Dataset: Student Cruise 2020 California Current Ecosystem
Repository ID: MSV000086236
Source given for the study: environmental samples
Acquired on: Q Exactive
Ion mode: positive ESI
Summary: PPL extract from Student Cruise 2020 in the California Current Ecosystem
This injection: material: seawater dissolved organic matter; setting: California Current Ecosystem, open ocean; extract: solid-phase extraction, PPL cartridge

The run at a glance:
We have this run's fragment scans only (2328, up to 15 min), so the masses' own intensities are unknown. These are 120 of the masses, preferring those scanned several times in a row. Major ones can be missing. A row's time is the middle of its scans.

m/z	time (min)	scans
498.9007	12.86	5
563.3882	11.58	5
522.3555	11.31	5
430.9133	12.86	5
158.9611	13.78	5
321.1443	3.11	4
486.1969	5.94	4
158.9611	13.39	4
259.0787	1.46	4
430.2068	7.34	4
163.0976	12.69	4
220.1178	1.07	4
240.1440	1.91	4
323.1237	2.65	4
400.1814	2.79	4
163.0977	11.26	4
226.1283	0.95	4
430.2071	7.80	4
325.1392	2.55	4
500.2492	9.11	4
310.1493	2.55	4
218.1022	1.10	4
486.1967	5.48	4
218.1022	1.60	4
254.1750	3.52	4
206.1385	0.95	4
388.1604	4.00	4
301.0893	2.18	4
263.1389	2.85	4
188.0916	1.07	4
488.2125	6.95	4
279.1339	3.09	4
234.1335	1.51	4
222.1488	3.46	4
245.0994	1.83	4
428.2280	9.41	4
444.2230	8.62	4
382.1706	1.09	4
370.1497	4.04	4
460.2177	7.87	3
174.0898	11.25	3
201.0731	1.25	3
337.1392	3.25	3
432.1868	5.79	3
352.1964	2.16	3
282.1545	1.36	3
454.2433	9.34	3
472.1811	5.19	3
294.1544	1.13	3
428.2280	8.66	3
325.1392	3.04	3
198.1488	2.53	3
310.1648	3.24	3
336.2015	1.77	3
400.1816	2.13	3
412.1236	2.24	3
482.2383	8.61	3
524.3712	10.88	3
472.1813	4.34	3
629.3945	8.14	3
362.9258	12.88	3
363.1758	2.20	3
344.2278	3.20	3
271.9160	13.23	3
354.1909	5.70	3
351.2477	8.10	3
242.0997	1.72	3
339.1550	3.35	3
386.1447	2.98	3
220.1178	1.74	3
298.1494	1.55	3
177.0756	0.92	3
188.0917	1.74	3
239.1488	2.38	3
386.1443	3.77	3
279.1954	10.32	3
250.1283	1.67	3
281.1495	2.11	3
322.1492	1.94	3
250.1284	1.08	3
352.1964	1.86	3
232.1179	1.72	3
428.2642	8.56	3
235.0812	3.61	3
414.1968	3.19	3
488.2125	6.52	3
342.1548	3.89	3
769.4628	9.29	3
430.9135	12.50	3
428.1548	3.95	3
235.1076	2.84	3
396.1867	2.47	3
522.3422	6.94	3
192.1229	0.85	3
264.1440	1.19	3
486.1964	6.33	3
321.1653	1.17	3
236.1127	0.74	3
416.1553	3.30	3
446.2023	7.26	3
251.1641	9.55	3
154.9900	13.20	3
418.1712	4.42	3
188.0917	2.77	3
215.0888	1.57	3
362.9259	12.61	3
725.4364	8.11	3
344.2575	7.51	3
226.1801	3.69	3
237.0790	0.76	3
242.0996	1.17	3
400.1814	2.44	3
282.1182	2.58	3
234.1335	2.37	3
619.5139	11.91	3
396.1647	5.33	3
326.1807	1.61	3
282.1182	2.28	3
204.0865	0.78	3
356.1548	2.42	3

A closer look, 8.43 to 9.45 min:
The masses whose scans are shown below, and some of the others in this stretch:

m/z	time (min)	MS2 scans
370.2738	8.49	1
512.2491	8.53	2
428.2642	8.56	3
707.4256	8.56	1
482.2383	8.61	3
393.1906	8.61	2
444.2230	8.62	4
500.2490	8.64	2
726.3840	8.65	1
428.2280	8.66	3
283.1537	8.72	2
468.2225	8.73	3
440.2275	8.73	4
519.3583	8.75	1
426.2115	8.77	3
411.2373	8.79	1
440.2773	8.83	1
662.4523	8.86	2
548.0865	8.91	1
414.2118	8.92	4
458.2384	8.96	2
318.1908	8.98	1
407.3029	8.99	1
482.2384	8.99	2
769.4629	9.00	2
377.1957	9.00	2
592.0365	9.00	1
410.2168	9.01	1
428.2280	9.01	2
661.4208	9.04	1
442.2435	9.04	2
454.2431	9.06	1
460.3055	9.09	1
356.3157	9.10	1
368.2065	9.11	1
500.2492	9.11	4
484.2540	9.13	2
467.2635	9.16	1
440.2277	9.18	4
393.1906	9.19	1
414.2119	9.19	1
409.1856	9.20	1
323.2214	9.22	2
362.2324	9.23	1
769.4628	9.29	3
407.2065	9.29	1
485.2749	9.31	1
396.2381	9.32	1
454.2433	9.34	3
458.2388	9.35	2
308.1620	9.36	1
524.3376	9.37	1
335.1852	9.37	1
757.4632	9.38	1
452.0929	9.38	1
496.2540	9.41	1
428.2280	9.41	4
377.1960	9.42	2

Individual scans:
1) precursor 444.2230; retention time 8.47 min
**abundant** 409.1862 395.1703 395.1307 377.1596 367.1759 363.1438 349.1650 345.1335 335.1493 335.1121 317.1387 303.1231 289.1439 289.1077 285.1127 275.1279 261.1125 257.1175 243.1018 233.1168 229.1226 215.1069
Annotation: C21H34NO9+; most likely C21H30O9 as [M+NH4]+. No structure assigned.
Assigned peaks: 409.1862 C21H29O8+ (loss of H2O + NH3); 395.1703 C20H27O8+; 377.1596 C20H25O7+; 367.1759 C19H27O7+ (loss of C2H7NO2); 349.1650 C19H25O6+; 345.1335 C19H21O6+; 335.1493 C18H23O6+; 317.1387 C18H21O5+; 243.1018 C15H15O3+; 229.1226 C15H17O2+; 215.1069 C14H15O2+

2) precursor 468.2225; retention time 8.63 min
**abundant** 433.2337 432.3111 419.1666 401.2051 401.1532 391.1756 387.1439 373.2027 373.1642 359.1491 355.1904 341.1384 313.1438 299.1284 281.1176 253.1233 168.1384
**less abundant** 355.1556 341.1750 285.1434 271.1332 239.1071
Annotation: The ion is C23H34NO9+.
Assigned peaks: 401.2051 C19H31NO8+•; 391.1756 C21H27O7+ (loss of C2H7NO2); 387.1439 C21H23O7+; 373.2027 C22H29O5+ (loss of CH5NO4); 359.1491 C20H23O6+; 355.1904 C22H27O4+; 355.1556 C21H23O5+; 341.1750 C21H25O4+; 341.1384 C20H21O5+; 271.1332 C17H19O3+; 253.1233 C17H17O2+; 239.1071 C16H15O2+; 168.1384 C10H18NO+

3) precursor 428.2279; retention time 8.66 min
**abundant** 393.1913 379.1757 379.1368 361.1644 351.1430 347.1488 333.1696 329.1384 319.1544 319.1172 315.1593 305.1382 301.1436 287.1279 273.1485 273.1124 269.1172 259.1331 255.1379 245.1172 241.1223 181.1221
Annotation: C21H34NO8+; most likely C21H30O8 as [M+NH4]+. No structure assigned.
Assigned peaks: 393.1913 C21H29O7+ (loss of H2O + NH3); 379.1757 C20H27O7+; 333.1696 C19H25O5+; 329.1384 C19H21O5+; 319.1544 C18H23O5+; 315.1593 C19H23O4+; 301.1436 C18H21O4+; 181.1221 C11H17O2+

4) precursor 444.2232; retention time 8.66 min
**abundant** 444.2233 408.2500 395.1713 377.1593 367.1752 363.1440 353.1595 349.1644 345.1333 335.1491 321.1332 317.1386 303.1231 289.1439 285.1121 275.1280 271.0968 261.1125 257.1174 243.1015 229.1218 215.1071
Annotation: C21H34NO9+; most likely C21H30O9 as [M+NH4]+. No structure assigned.
Assigned peaks: 444.2233 C21H34NO9+ precursor; 395.1713 C20H27O8+; 367.1752 C19H27O7+ (loss of C2H7NO2); 363.1440 C19H23O7+; 353.1595 C18H25O7+ (loss of C3H9NO2); 345.1333 C19H21O6+; 335.1491 C18H23O6+; 317.1386 C18H21O5+; 243.1015 C15H15O3+; 215.1071 C14H15O2+

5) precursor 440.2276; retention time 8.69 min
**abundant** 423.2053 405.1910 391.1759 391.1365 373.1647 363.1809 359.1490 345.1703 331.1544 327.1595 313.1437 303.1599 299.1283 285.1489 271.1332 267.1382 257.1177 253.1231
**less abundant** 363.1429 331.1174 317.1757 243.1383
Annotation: C22H34NO8+; most likely C22H30O8 as [M+NH4]+. No structure assigned.
Assigned peaks: 405.1910 C22H29O7+ (loss of H2O + NH3); 391.1759 C21H27O7+; 373.1647 C21H25O6+; 363.1809 C20H27O6+ (loss of C2H7NO2); 359.1490 C20H23O6+; 345.1703 C20H25O5+; 331.1544 C19H23O5+; 327.1595 C20H23O4+; 317.1757 C19H25O4+; 313.1437 C19H21O4+; 303.1599 C18H23O4+; 243.1383 C16H19O2+

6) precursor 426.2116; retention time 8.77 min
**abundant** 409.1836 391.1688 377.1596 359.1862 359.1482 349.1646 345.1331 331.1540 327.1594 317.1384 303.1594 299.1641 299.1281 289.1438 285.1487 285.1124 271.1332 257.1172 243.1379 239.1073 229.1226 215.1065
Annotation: C21H32NO8+; most likely C21H28O8 as [M+NH4]+. No structure assigned.
Assigned peaks: 377.1596 C20H25O7+; 349.1646 C19H25O6+ (loss of C2H7NO2); 331.1540 C19H23O5+; 327.1594 C20H23O4+; 317.1384 C18H21O5+; 303.1594 C18H23O4+; 299.1641 C19H23O3+; 299.1281 C18H19O4+; 289.1438 C17H21O4+; 285.1487 C18H21O3+; 243.1379 C16H19O2+; 229.1226 C15H17O2+; 215.1065 C14H15O2+

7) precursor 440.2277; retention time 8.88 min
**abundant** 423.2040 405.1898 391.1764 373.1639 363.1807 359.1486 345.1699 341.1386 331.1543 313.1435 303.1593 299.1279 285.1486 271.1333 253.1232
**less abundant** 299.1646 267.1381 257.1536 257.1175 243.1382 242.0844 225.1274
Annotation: C22H34NO8+; most likely C22H30O8 as [M+NH4]+. No structure assigned.
Assigned peaks: 391.1764 C21H27O7+; 363.1807 C20H27O6+ (loss of C2H7NO2); 345.1699 C20H25O5+; 341.1386 C20H21O5+; 331.1543 C19H23O5+; 313.1435 C19H21O4+; 303.1593 C18H23O4+; 299.1646 C19H23O3+; 257.1536 C17H21O2+; 243.1382 C16H19O2+; 225.1274 C16H17O+

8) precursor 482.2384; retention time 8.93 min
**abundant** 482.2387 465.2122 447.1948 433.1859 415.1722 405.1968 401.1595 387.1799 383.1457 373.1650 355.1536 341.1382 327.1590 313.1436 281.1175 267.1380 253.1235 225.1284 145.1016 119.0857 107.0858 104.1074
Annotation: The ion is C24H36NO9+.
Assigned peaks: 482.2387 C24H36NO9+ precursor; 465.2122 C24H33O9+ (loss of NH3); 433.1859 C23H29O8+; 401.1595 C22H25O7+; 373.1650 C21H25O6+; 253.1235 C17H17O2+; 225.1284 C16H17O+; 145.1016 C11H13+; 119.0857 C9H11+; 107.0858 C8H11+

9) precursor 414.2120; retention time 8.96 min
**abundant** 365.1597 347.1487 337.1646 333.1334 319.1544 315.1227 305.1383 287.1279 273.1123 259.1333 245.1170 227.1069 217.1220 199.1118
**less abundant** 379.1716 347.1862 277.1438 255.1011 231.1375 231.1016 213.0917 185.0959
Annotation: C20H32NO8+; most likely C20H28O8 as [M+NH4]+. No structure assigned.
Assigned peaks: 365.1597 C19H25O7+; 337.1646 C18H25O6+ (loss of C2H7NO2); 333.1334 C18H21O6+; 319.1544 C18H23O5+; 315.1227 C18H19O5+; 305.1383 C17H21O5+; 287.1279 C17H19O4+; 277.1438 C16H21O4+; 227.1069 C15H15O2+; 217.1220 C14H17O2+; 213.0917 C14H13O2+; 199.1118 C14H15O+; 185.0959 C13H13O+

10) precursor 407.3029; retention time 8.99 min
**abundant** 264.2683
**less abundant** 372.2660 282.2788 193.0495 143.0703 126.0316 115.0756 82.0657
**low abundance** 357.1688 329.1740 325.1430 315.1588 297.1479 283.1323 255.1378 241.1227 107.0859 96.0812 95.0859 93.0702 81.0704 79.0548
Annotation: Low-mass fragments fit 143.0703 C7H11O3+, 115.0756 C6H11O2+, 82.0657 C5H8N+.

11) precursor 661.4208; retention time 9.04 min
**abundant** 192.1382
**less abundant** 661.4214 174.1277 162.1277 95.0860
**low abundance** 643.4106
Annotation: Best formula C33H53FN8O5 as [M+H]+; not identified further.
Assigned peaks: 661.4214 C33H54FN8O5+ precursor; 174.1277 C12H16N+; 162.1277 C11H16N+; 95.0860 C7H11+

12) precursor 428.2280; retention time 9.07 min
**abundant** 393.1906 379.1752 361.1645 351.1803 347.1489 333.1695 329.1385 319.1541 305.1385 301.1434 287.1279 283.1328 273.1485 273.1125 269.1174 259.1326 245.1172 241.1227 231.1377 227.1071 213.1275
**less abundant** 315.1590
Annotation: C21H34NO8+; most likely C21H30O8 as [M+NH4]+. No structure assigned.
Assigned peaks: 379.1752 C20H27O7+; 351.1803 C19H27O6+ (loss of C2H7NO2); 347.1489 C19H23O6+; 329.1385 C19H21O5+; 319.1541 C18H23O5+; 315.1590 C19H23O4+; 301.1434 C18H21O4+; 283.1328 C18H19O3+; 231.1377 C15H19O2+; 227.1071 C15H15O2+; 213.1275 C15H17O+

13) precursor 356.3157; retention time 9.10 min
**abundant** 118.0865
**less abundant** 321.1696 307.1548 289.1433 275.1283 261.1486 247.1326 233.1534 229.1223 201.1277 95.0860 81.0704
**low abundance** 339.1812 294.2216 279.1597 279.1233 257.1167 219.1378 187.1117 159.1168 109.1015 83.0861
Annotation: C21H42NO3+; most likely C21H41NO3 as [M+H]+. No structure assigned.
Assigned peaks: 118.0865 C5H12NO2+; 109.1015 C8H13+; 95.0860 C7H11+; 81.0704 C6H9+

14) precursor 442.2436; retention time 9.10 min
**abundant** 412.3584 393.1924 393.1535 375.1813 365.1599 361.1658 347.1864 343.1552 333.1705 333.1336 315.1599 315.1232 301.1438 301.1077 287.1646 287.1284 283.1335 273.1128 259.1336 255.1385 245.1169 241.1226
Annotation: C22H36NO8+; most likely C22H32O8 as [M+NH4]+. No structure assigned.
Assigned peaks: 393.1924 C21H29O7+; 375.1813 C21H27O6+; 365.1599 C19H25O7+; 361.1658 C20H25O6+; 347.1864 C20H27O5+; 343.1552 C20H23O5+; 333.1705 C19H25O5+; 315.1599 C19H23O4+; 241.1226 C16H17O2+

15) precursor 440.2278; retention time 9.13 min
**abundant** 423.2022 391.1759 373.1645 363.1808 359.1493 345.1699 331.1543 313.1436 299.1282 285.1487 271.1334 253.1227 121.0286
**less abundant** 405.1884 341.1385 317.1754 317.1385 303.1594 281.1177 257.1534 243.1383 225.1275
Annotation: C22H34NO8+; most likely C22H30O8 as [M+NH4]+. No structure assigned.
Assigned peaks: 423.2022 C22H31O8+ (loss of NH3); 391.1759 C21H27O7+; 363.1808 C20H27O6+ (loss of C2H7NO2); 359.1493 C20H23O6+; 345.1699 C20H25O5+; 341.1385 C20H21O5+; 331.1543 C19H23O5+; 317.1754 C19H25O4+; 313.1436 C19H21O4+; 303.1594 C18H23O4+; 257.1534 C17H21O2+; 243.1383 C16H19O2+; 225.1275 C16H17O+; 121.0286 C7H5O2+

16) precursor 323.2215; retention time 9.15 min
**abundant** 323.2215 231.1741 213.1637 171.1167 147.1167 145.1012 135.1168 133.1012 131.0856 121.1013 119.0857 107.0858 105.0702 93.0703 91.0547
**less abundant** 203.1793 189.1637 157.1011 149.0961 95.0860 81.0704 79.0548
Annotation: The ion is C19H31O4+.
Assigned peaks: 323.2215 C19H31O4+ precursor; 231.1741 C16H23O+ (loss of C3H8O3); 213.1637 C16H21+; 203.1793 C15H23+; 189.1637 C14H21+; 171.1167 C13H15+; 157.1011 C12H13+; 149.0961 C10H13O+; 147.1167 C11H15+; 145.1012 C11H13+; 135.1168 C10H15+; 133.1012 C10H13+; 131.0856 C10H11+; 121.1013 C9H13+; 119.0857 C9H11+; 107.0858 C8H11+; 105.0702 C8H9+; 95.0860 C7H11+; 93.0703 C7H9+; 91.0547 C7H7+; 81.0704 C6H9+; 79.0548 C6H7+

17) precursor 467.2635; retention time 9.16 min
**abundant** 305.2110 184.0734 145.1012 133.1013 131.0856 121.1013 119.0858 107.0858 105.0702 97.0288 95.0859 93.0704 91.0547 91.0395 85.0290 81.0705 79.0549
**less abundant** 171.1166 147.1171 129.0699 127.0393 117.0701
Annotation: Level 4: C25H38O8 | [M+H]+.
Assigned peaks: 305.2110 C19H29O3+; 171.1166 C13H15+; 147.1171 C11H15+; 145.1012 C11H13+; 133.1013 C10H13+; 131.0856 C10H11+; 129.0699 C10H9+; 127.0393 C6H7O3+; 121.1013 C9H13+; 119.0858 C9H11+; 117.0701 C9H9+; 107.0858 C8H11+; 105.0702 C8H9+; 97.0288 C5H5O2+; 95.0859 C7H11+; 93.0704 C7H9+; 91.0547 C7H7+; 91.0395 C3H7O3+; 85.0290 C4H5O2+; 81.0705 C6H9+; 79.0549 C6H7+

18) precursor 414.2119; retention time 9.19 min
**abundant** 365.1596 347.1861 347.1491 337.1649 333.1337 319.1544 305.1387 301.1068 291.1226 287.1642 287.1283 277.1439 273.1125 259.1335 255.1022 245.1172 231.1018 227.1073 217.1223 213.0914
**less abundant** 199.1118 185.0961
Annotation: C20H32NO8+; most likely C20H28O8 as [M+NH4]+. No structure assigned.
Assigned peaks: 365.1596 C19H25O7+; 347.1491 C19H23O6+; 337.1649 C18H25O6+ (loss of C2H7NO2); 333.1337 C18H21O6+; 319.1544 C18H23O5+; 305.1387 C17H21O5+; 287.1642 C18H23O3+; 287.1283 C17H19O4+; 277.1439 C16H21O4+; 227.1073 C15H15O2+; 217.1223 C14H17O2+; 213.0914 C14H13O2+; 199.1118 C14H15O+; 185.0961 C13H13O+

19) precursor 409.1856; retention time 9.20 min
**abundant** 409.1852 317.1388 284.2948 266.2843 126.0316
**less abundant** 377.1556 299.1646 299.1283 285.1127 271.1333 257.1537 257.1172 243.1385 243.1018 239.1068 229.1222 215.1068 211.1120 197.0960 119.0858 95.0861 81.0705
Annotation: Tentative composition C21H29O8+.
Assigned peaks: 409.1852 C21H29O8+ precursor; 317.1388 C18H21O5+ (loss of C3H8O3); 299.1646 C19H23O3+; 299.1283 C18H19O4+; 271.1333 C17H19O3+; 257.1537 C17H21O2+; 257.1172 C16H17O3+; 243.1385 C16H19O2+; 243.1018 C15H15O3+; 229.1222 C15H17O2+; 215.1068 C14H15O2+; 211.1120 C15H15O+; 197.0960 C14H13O+; 126.0316 C6H6O3+•; 119.0858 C9H11+; 95.0861 C7H11+; 81.0705 C6H9+

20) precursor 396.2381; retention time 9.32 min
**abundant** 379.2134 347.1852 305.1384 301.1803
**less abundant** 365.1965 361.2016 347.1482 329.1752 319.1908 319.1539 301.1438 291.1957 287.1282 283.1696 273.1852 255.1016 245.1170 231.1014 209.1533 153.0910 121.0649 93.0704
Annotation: C21H34NO6+; most likely C21H30O6 as [M+NH4]+. No structure assigned.
Assigned peaks: 379.2134 C21H31O6+ (loss of NH3); 365.1965 C20H29O6+ (loss of CH5N); 361.2016 C21H29O5+ (loss of H2O + NH3); 329.1752 C20H25O4+; 319.1908 C19H27O4+ (loss of C2H7NO2); 301.1803 C19H25O3+; 301.1438 C18H21O4+; 291.1957 C18H27O3+; 283.1696 C19H23O2+; 273.1852 C18H25O2+; 209.1533 C13H21O2+; 153.0910 C9H13O2+; 121.0649 C8H9O+; 93.0704 C7H9+

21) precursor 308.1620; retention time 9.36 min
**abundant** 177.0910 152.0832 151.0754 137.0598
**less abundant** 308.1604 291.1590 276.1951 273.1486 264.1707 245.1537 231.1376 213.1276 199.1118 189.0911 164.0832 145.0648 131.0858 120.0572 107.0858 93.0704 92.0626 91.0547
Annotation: Low-mass fragments fit 145.0648 C10H9O+, 131.0858 C10H11+, 107.0858 C8H11+, 93.0704 C7H9+, 91.0547 C7H7+. Formula candidates: C13H27NO5P+ 0.19; C18H23NNaO2+ 0.08.

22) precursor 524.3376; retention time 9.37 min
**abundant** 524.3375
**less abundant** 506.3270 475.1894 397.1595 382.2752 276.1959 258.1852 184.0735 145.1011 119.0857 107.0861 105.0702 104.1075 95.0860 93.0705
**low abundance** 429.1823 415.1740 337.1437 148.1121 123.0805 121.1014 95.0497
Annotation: Formula candidates: C32H46NO5+ 0.72. Under C32H46NO5+: peaks explained: 506.3270 C32H44NO4+, 382.2752 C25H36NO2+, 337.1437 C21H21O4+, 276.1959 C17H26NO2+, 258.1852 C17H24NO+, 148.1121 C10H14N+, 145.1011 C11H13+, 123.0805 C8H11O+, 121.1014 C9H13+, 119.0857 C9H11+, 107.0861 C8H11+, 105.0702 C8H9+, 104.1075 C5H14NO+, 95.0860 C7H11+, 95.0497 C6H7O+, 93.0705 C7H9+.

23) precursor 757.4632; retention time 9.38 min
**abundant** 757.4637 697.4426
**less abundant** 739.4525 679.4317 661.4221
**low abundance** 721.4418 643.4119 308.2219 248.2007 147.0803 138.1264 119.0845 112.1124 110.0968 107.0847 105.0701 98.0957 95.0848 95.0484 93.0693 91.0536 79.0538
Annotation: C42H65N2O10+; most likely C42H64N2O10 as [M+H]+. No structure assigned.
Assigned peaks: 757.4637 C42H65N2O10+ precursor; 697.4426 C40H61N2O8+ (loss of C2H4O2); 661.4221 C40H57N2O6+; 643.4119 C40H55N2O5+; 248.2007 C16H26NO+; 112.1124 C7H14N+
Possible structures for C42H64N2O10 [M+H]+ (probability): CNCCNCC1(O)C2OC(=O)C=C2C2C(CC3(O)C2(C)CCC2C3(O)CC3CC(C(C)C4CCCC4)CCC4C(O)CCC2(C=O)C34OC(C)=O)C1O (in silico): 5%; CNCCNCC1(O)C2OC(=O)C=C2C2C(CC3(OC(C)=O)C2(C)CCC2C3(O)CC3CC(C(C)C4CCCC4)CCC4C(O)CCC2(C=O)C34O)C1O (in silico): 3%; CNCCNCC1(O)C2OC(=O)C=C2C2C(CC3(O)C2(C)CCC2C3(O)CC3CC(C(C)C4CCCC4)CCC4C(OC(C)=O)CCC2(C=O)C34O)C1O (in silico): 3%; not listed: 89%

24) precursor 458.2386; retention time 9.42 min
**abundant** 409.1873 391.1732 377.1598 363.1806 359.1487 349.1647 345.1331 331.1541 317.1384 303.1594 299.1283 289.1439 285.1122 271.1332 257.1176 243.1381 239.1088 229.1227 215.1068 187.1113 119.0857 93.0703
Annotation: C22H36NO9+; most likely C22H32O9 as [M+NH4]+. No structure assigned.
Assigned peaks: 409.1873 C21H29O8+; 377.1598 C20H25O7+; 363.1806 C20H27O6+; 349.1647 C19H25O6+; 331.1541 C19H23O5+; 243.1381 C16H19O2+; 229.1227 C15H17O2+; 215.1068 C14H15O2+; 187.1113 C13H15O+; 119.0857 C9H11+; 93.0703 C7H9+

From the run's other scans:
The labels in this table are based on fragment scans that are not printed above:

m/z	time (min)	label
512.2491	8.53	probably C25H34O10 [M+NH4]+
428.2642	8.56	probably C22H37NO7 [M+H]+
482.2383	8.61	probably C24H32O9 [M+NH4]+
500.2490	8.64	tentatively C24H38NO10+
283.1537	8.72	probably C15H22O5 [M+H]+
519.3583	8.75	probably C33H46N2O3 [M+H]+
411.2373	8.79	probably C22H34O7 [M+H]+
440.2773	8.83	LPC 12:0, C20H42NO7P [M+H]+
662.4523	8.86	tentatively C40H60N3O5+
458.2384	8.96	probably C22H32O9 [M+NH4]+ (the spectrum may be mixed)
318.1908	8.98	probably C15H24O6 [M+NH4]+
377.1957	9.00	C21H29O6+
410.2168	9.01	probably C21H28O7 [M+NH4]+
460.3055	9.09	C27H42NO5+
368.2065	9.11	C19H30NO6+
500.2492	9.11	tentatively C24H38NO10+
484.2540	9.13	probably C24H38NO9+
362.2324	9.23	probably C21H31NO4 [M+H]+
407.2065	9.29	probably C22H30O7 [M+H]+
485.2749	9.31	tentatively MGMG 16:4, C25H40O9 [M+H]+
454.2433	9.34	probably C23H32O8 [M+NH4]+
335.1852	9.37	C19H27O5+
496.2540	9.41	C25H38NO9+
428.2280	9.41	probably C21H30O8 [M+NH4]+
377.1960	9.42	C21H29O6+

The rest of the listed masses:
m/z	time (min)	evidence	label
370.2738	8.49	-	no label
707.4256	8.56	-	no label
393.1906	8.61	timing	probably [M+H-H2O]+ of the molecule that gives 428.2280 (C21H30O8)
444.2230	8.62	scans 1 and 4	probably C21H30O9 [M+NH4]+
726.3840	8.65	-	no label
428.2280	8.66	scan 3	probably C21H30O8 [M+NH4]+
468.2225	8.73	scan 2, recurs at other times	C23H34NO9+ (perhaps background, or a peak's tail)
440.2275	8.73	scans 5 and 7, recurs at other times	probably C22H30O8 [M+NH4]+ (perhaps background, or a peak's tail)
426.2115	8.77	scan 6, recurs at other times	probably C21H28O8 [M+NH4]+ (perhaps background, or a peak's tail)
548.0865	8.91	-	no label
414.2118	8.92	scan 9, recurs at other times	probably C20H28O8 [M+NH4]+ (perhaps background, or a peak's tail)
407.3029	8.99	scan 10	no label
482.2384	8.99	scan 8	C24H36NO9+
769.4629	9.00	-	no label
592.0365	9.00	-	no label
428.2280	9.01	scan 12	probably C21H30O8 [M+NH4]+
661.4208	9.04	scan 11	probably C33H53FN8O5 [M+H]+
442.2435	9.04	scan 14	probably C22H32O8 [M+NH4]+
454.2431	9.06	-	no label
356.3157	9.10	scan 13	probably C21H41NO3 [M+H]+
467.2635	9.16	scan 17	probably C25H38O8 [M+H]+
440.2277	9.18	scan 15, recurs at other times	probably C22H30O8 [M+NH4]+ (perhaps background, or a peak's tail)
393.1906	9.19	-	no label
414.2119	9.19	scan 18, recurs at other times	probably C20H28O8 [M+NH4]+ (perhaps background, or a peak's tail)
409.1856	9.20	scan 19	tentatively C21H29O8+
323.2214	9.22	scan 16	C19H31O4+
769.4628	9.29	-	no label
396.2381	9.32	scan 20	probably C21H30O6 [M+NH4]+
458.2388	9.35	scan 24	probably C22H32O9 [M+NH4]+
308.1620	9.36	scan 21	no label
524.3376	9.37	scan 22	no label
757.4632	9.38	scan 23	probably C42H64N2O10 [M+H]+
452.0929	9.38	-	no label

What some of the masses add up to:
- At 8.66 min, 2 masses probably come from one molecule, C21H30O8: 428.2280 [M+NH4]+ and 393.1906 [M+H-H2O]+.